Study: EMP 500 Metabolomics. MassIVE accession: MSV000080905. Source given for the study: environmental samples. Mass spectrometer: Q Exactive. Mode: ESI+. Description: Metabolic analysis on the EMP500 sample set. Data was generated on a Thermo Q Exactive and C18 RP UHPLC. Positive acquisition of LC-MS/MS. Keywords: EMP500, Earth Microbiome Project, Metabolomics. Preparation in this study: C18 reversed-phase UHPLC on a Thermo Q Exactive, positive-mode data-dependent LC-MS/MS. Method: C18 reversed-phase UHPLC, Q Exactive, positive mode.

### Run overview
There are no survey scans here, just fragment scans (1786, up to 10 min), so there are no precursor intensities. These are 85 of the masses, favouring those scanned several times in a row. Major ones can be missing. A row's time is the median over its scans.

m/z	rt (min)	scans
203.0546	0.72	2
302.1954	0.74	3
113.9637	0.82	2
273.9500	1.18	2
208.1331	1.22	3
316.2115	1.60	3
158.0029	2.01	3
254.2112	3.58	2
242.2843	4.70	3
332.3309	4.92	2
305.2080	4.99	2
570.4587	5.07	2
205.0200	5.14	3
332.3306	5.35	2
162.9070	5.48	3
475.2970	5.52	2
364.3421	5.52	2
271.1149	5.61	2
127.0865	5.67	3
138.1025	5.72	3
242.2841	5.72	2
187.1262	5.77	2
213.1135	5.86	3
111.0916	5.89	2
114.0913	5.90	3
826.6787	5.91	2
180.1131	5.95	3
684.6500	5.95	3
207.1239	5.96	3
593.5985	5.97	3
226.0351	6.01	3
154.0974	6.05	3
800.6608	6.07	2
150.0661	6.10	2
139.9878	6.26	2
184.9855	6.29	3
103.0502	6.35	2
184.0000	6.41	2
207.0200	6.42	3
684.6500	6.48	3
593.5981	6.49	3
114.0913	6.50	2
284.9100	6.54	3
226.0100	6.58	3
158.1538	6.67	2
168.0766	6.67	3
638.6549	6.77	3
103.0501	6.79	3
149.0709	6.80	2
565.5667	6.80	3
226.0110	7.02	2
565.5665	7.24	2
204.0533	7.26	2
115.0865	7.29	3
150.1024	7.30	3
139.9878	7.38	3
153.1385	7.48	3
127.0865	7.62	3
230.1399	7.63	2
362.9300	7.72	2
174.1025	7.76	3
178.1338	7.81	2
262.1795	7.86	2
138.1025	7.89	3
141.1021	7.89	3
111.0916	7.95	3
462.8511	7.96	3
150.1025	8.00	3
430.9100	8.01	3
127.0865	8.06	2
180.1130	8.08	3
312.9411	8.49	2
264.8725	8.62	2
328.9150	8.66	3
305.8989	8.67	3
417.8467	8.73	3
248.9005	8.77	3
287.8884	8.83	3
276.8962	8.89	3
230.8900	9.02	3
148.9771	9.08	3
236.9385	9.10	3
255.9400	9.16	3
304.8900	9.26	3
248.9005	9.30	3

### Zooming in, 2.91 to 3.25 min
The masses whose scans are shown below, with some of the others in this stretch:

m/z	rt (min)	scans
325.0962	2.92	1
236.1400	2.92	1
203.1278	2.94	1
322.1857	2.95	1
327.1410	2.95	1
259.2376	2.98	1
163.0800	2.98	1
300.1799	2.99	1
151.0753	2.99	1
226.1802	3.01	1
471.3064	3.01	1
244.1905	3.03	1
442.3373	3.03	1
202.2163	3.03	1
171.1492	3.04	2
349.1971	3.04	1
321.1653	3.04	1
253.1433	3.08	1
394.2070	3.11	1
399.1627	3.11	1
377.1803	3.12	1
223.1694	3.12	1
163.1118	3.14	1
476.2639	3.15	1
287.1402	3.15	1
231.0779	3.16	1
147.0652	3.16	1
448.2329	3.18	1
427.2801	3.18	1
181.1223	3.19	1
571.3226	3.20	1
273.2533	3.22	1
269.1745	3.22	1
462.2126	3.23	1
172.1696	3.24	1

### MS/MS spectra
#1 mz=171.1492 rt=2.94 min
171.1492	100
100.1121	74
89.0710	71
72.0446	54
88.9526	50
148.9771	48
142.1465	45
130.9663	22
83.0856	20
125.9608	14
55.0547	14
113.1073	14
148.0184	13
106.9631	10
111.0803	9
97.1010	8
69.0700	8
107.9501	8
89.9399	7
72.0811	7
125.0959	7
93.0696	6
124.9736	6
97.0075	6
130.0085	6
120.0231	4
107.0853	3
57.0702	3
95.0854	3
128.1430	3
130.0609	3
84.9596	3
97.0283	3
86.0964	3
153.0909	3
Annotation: C9H19N2O+; most likely C9H18N2O as [M+H]+. No structure assigned.
Candidates for C9H18N2O [M+H]+, with the chance of each: 32% 3-Cyclohexyl-1,1-dimethylurea, CN(C)C(=O)NC1CCCCC1 | 4% 1-Cyclohexyl-3-ethylurea, CCNC(=O)NC1CCCCC1 | 64% none of these
Peaks: 55.0547 C4H7+ | 57.0702 C4H9+ | 69.0700 C5H9+ | 72.0446 C3H6NO+ loss of C6H13N | 72.0811 C4H10N+ loss of C5H9NO | 83.0856 C6H11+ loss of C3H8N2O | 89.0710 C3H9N2O+ loss of C6H10 | 93.0696 C7H9+ | 95.0854 C7H11+ loss of C2H8N2O | 97.1010 C7H13+ loss of C2H6N2O | 100.1121 C6H14N+ loss of C3H5NO | 107.0853 C8H11+ | 111.0803 C7H11O+ loss of C2H8N2 | 113.1073 C6H13N2+ loss of C3H6O | 125.0959 C8H13O+ loss of CH6N2 | 128.1430 C8H18N+ loss of HNCO | 171.1492 C9H19N2O+ (precursor)

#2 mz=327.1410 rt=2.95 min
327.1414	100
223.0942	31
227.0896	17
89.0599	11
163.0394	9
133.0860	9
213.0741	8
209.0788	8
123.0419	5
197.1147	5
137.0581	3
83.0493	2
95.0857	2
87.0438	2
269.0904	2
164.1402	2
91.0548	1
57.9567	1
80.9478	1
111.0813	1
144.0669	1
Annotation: C14H24NaO7+; most likely C14H24O7 as [M+Na]+. No structure assigned.
Candidates for C14H24O7 [M+Na]+, with the chance of each: 22% CCOC(=O)CC(C)OC(=O)CC(C)OC(=O)CC(C)O | 3% 6-[4-(4-hydroxybutanoyloxy)butanoyloxy]hexanoic acid, O=C(O)CCCCCOC(=O)CCCOC(=O)CCCO | 75% none of these
Peaks: 83.0493 C5H7O+ | 87.0438 C4H7O2+ | 89.0599 C4H9O2+ | 91.0548 C7H7+ | 95.0857 C7H11+ | 123.0419 C5H8NaO2+ | 133.0860 C6H13O3+ | 137.0581 C6H10NaO2+ | 163.0394 C9H7O3+ | 197.1147 C9H18NaO3+ | 209.0788 C9H14NaO4+ | 213.0741 C8H14NaO5+ | 223.0942 C10H16NaO4+ | 227.0896 C9H16NaO5+ | 327.1414 C14H24NaO7+ (precursor)

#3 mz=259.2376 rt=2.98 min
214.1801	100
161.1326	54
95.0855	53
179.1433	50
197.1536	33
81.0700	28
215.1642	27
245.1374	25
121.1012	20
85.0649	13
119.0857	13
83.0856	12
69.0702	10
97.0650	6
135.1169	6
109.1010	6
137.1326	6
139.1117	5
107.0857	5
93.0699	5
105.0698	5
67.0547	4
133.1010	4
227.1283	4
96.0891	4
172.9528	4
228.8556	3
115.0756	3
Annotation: C14H31N2O2+; most likely C14H30N2O2 as [M+H]+. No structure assigned. This scan alone may not settle the call.
Peaks: 67.0547 C5H7+ | 69.0702 C5H9+ | 81.0700 C6H9+ | 83.0856 C6H11+ | 85.0649 C5H9O+ | 93.0699 C7H9+ | 95.0855 C7H11+ | 97.0650 C6H9O+ | 105.0698 C8H9+ | 107.0857 C8H11+ | 109.1010 C8H13+ | 119.0857 C9H11+ | 121.1012 C9H13+ | 133.1010 C10H13+ | 135.1169 C10H15+ | 137.1326 C10H17+ | 139.1117 C9H15O+ | 214.1801 C12H24NO2+ loss of C2H7N

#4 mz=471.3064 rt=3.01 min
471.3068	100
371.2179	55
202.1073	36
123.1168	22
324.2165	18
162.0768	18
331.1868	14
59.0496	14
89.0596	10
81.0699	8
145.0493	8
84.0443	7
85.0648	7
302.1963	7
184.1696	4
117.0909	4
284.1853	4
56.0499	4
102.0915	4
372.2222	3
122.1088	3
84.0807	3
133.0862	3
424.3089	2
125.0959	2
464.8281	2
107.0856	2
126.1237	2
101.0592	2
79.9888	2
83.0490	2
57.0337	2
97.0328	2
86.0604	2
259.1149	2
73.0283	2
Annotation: Ion formula probably C24H43N2O7+.
Peaks: 56.0499 C3H6N+ | 59.0496 C3H7O+ | 81.0699 C6H9+ | 84.0443 C4H6NO+ | 84.0807 C5H10N+ | 85.0648 C5H9O+ | 102.0915 C5H12NO+ | 107.0856 C8H11+ | 117.0909 C6H13O2+ | 123.1168 C9H15+ | 125.0959 C8H13O+ | 145.0493 C6H9O4+ | 162.0768 C6H12NO4+ | 184.1696 C11H22NO+ | 202.1073 C9H16NO4+ | 284.1853 C15H26NO4+ | 302.1963 C15H28NO5+ | 324.2165 C18H30NO4+ | 331.1868 C15H27N2O6+ | 371.2179 C18H31N2O6+ | 471.3068 C24H43N2O7+ (precursor)

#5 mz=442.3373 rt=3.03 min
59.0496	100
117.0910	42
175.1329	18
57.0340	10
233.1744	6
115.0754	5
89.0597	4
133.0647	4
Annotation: Likely PPG (7), CC(O)COC(C)COC(C)COC(C)COC(C)COC(C)COC(C)CO (C21H44O8, [M+NH4]+).
Candidates for C21H44O8 [M+NH4]+, with the chance of each: 86% PPG (7), CC(O)COC(C)COC(C)COC(C)COC(C)COC(C)COC(C)CO | 3% CC(O)COCC(C)OCC(C)OCC(C)OCC(C)OCC(C)OCC(C)O | 11% none of these
Peaks: 57.0340 C3H5O+ | 59.0496 C3H7O+ | 115.0754 C6H11O2+ | 117.0910 C6H13O2+ | 175.1329 C9H19O3+ | 233.1744 C12H25O4+

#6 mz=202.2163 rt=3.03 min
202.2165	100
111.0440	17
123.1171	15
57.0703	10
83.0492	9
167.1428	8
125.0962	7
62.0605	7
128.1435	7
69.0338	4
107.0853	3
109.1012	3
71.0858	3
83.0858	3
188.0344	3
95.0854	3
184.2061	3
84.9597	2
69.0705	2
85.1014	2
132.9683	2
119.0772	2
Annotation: Ion formula probably C12H28NO+.

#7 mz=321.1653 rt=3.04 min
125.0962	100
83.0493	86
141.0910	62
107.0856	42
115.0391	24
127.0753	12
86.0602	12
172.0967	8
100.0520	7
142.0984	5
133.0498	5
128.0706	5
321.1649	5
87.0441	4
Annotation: C13H25N2O7+; most likely C13H21NO7 as [M+NH4]+. No structure assigned. This ion alone may not settle the call.
Peaks: 83.0493 C5H7O+ | 86.0602 C4H8NO+ | 107.0856 C8H11+ | 115.0391 C5H7O3+ | 125.0962 C8H13O+ | 127.0753 C7H11O2+ | 128.0706 C6H10NO2+ | 133.0498 C5H9O4+ | 141.0910 C8H13O2+ | 172.0967 C8H14NO3+ | 321.1649 C13H25N2O7+ (precursor)

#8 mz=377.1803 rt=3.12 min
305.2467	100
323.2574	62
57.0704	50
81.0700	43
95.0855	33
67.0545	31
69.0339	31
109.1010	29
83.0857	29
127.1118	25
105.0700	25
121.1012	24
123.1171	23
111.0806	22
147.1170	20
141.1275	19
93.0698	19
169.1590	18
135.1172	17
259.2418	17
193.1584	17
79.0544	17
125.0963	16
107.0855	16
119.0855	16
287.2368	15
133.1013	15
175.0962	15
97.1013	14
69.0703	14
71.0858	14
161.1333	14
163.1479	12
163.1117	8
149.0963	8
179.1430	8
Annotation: C17H29O9+; most likely C17H28O9 as [M+H]+. No structure assigned. Likely class: Carboxylic acids and derivatives. This scan alone may not settle the call.
Candidates for C17H28O9 [M+H]+, with the chance of each: 12% COC(=O)CC(C)OC(=O)CC(C)OC(=O)CC(C)OC(=O)CC(C)O (in silico) | 3% COC(C)CC(=O)OC(C)CC(=O)OC(C)CC(=O)OC(C)CC(=O)O (in silico) | 85% none of these
Peaks: 57.0704 C4H9+ | 67.0545 C5H7+ | 69.0339 C4H5O+ | 69.0703 C5H9+ | 71.0858 C5H11+ | 79.0544 C6H7+ | 81.0700 C6H9+ | 83.0857 C6H11+ | 93.0698 C7H9+ | 95.0855 C7H11+ | 97.1013 C7H13+ | 105.0700 C8H9+ | 107.0855 C8H11+ | 109.1010 C8H13+ | 111.0806 C7H11O+ | 119.0855 C9H11+ | 121.1012 C9H13+ | 123.1171 C9H15+ | 125.0963 C8H13O+ | 127.1118 C8H15O+ | 133.1013 C10H13+ | 135.1172 C10H15+ | 141.1275 C9H17O+ | 147.1170 C11H15+ | 149.0963 C10H13O+ | 161.1333 C12H17+ | 163.1117 C11H15O+ | 163.1479 C12H19+ | 169.1590 C11H21O+ | 175.0962 C8H15O4+ | 179.1430 C12H19O+ | 193.1584 C13H21O+

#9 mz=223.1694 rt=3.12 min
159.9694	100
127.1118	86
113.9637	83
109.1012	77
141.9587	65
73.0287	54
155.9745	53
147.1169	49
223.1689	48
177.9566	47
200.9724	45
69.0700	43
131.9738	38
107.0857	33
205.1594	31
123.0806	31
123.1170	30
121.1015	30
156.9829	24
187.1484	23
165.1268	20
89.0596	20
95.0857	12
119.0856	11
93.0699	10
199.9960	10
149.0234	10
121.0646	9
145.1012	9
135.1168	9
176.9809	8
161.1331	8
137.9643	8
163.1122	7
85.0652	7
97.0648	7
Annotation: C14H23O2+; most likely C14H22O2 as [M+H]+. No structure assigned.
Peaks: 69.0700 C5H9+ | 73.0287 C3H5O2+ | 85.0652 C5H9O+ | 93.0699 C7H9+ | 95.0857 C7H11+ | 97.0648 C6H9O+ | 107.0857 C8H11+ | 109.1012 C8H13+ | 119.0856 C9H11+ | 121.0646 C8H9O+ | 121.1015 C9H13+ | 123.0806 C8H11O+ | 123.1170 C9H15+ | 127.1118 C8H15O+ loss of C6H8O | 135.1168 C10H15+ loss of C4H8O2 | 145.1012 C11H13+ | 147.1169 C11H15+ loss of C3H8O2 | 161.1331 C12H17+ loss of C2H6O2 | 163.1122 C11H15O+ loss of C3H8O | 165.1268 C11H17O+ loss of C3H6O | 187.1484 C14H19+ loss of 2 H2O | 205.1594 C14H21O+ loss of H2O | 223.1689 C14H23O2+ (precursor)

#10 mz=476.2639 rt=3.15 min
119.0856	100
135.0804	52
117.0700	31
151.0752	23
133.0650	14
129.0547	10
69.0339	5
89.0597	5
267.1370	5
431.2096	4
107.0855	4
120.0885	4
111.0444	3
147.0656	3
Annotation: Ion formula probably C26H38NO7+.
Peaks: 69.0339 C4H5O+ | 117.0700 C9H9+ | 119.0856 C9H11+ | 129.0547 C6H9O3+ | 133.0650 C9H9O+ | 135.0804 C9H11O+ | 151.0752 C9H11O2+ | 267.1370 C18H19O2+

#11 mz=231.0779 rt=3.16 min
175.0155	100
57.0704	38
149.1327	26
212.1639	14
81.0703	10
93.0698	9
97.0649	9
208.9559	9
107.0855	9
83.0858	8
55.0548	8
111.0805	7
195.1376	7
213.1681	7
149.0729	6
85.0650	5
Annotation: C10H16O4P+; most likely C10H15O4P as [M+H]+. No structure assigned. This scan alone may not settle the call.
Peaks: 55.0548 C4H7+ | 57.0704 C4H9+ | 81.0703 C6H9+ | 83.0858 C6H11+ | 85.0650 C5H9O+ | 93.0698 C7H9+ | 97.0649 C6H9O+ | 107.0855 C8H11+ | 111.0805 C7H11O+ | 175.0155 C6H8O4P+ loss of C4H8

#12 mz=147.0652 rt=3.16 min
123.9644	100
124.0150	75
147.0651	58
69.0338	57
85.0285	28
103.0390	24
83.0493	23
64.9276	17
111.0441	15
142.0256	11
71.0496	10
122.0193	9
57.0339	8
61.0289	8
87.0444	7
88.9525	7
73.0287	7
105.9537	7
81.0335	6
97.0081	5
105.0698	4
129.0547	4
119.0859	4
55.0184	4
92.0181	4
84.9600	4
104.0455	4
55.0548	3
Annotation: The ion is C6H11O4+.

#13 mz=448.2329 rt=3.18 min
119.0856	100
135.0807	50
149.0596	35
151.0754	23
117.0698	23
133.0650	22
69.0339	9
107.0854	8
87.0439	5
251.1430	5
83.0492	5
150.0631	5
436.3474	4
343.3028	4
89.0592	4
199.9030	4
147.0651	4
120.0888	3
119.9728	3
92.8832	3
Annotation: Ion formula probably C24H34NO7+.
Peaks: 69.0339 C4H5O+ | 83.0492 C5H7O+ | 87.0439 C4H7O2+ | 107.0854 C8H11+ | 117.0698 C9H9+ | 119.0856 C9H11+ | 133.0650 C9H9O+ | 135.0807 C9H11O+ | 149.0596 C9H9O2+ | 151.0754 C9H11O2+ | 251.1430 C18H19O+

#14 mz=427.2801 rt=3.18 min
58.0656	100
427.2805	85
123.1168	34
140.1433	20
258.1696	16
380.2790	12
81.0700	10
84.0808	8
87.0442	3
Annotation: C22H39N2O6+; most likely C22H38N2O6 as [M+H]+. No structure assigned.
Peaks: 58.0656 C3H8N+ | 81.0700 C6H9+ | 84.0808 C5H10N+ | 123.1168 C9H15+ | 140.1433 C9H18N+ | 258.1696 C13H24NO4+ | 427.2805 C22H39N2O6+ (precursor)

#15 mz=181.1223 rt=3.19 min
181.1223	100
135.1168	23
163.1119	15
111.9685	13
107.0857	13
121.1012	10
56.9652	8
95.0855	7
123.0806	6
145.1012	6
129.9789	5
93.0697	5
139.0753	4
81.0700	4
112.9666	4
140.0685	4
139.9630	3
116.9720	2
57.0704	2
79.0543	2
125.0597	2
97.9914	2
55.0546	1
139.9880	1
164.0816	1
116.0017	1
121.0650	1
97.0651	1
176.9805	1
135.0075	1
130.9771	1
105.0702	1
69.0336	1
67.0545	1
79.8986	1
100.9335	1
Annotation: Likely Dihydroactinidiolide, CC1(C)CCCC2(C)OC(=O)C=C12 (C11H16O2, [M+H]+).
Candidates for C11H16O2 [M+H]+, with the chance of each: 79% Dihydroactinidiolide, CC1(C)CCCC2(C)OC(=O)C=C12 | 21% none of these
Peaks: 55.0546 C4H7+ | 57.0704 C4H9+ | 69.0336 C4H5O+ | 79.0543 C6H7+ | 81.0700 C6H9+ | 93.0697 C7H9+ loss of C4H8O2 | 95.0855 C7H11+ loss of C4H6O2 | 97.0651 C6H9O+ loss of C5H8O | 105.0702 C8H9+ loss of C3H8O2 | 107.0857 C8H11+ loss of C3H6O2 | 121.0650 C8H9O+ loss of C3H8O | 121.1012 C9H13+ loss of C2H4O2 | 123.0806 C8H11O+ loss of C3H6O | 125.0597 C7H9O2+ loss of C4H8 | 135.1168 C10H15+ loss of CH2O2 | 139.0753 C8H11O2+ loss of C3H6 | 145.1012 C11H13+ loss of 2 H2O | 163.1119 C11H15O+ loss of H2O | 181.1223 C11H17O2+ (precursor)

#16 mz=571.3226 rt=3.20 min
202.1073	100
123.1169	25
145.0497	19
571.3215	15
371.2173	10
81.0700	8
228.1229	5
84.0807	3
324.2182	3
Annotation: Fragments with one fitting formula: 123.1169 C9H15+, 81.0700 C6H9+. No confident formula. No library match.

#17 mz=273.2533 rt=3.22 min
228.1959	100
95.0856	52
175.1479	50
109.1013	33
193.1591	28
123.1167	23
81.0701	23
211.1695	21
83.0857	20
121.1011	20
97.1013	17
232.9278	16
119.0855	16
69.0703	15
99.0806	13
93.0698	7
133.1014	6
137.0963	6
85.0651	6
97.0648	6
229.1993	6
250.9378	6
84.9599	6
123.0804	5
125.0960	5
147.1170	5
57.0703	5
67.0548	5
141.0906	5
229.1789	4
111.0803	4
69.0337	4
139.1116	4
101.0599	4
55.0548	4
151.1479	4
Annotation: Neutral losses: C2H7N to 228.1959. Fragments with one fitting formula: 123.1167 C9H15+, 97.1013 C7H13+, 85.0651 C5H9O+, 83.0857 C6H11+, 69.0703 C5H9+. Tentative formulas, best first: C15H33N2O2+ 0.17. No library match.

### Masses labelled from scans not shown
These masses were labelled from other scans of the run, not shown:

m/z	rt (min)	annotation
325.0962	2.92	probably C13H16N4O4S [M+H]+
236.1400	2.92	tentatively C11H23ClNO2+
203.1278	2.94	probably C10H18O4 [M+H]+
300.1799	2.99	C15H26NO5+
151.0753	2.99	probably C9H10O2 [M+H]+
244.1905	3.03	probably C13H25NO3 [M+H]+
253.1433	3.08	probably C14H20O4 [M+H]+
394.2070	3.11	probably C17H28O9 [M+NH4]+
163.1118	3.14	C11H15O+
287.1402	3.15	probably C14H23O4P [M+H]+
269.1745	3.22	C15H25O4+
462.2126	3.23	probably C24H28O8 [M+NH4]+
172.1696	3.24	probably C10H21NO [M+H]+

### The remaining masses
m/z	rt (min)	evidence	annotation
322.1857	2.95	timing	probably [M+NH4]+ of the molecule that gives 327.1410 (C14H24O7)
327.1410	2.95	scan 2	probably C14H24O7 [M+Na]+
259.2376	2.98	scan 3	probably C14H30N2O2 [M+H]+
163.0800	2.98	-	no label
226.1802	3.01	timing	probably [M+H-H2O]+ of the molecule that gives 244.1905 (C13H25NO3)
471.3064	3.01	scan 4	tentatively C24H43N2O7+
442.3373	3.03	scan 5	likely PPG (7), C21H44O8 [M+NH4]+, usually a lab contaminant
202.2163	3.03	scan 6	tentatively C12H28NO+
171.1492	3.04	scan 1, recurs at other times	probably C9H18N2O [M+H]+ (perhaps background, or a peak's tail)
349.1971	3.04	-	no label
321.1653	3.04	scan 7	probably C13H21NO7 [M+NH4]+
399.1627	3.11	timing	probably [M+Na]+ of the molecule that gives 377.1803 (C17H28O9)
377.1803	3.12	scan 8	probably C17H28O9 [M+H]+
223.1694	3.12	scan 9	probably C14H22O2 [M+H]+
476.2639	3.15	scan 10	tentatively C26H38NO7+
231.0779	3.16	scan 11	probably C10H15O4P [M+H]+
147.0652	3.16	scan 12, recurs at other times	probably C6H11O4+ (perhaps background, or a peak's tail)
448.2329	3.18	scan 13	tentatively C24H34NO7+
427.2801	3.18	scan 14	probably C22H38N2O6 [M+H]+
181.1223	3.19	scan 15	likely Dihydroactinidiolide, C11H16O2 [M+H]+
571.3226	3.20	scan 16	no label
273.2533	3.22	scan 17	no label

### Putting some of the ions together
- At 2.95 min, 2 masses probably come from one molecule, C14H24O7: 327.1410 [M+Na]+ and 322.1857 [M+NH4]+.
- At 3.03 min, 2 masses probably come from one molecule, C13H25NO3: 244.1905 [M+H]+ and 226.1802 [M+H-H2O]+.
- At 3.12 min, 2 masses probably come from one molecule, C17H28O9: 377.1803 [M+H]+ and 399.1627 [M+Na]+.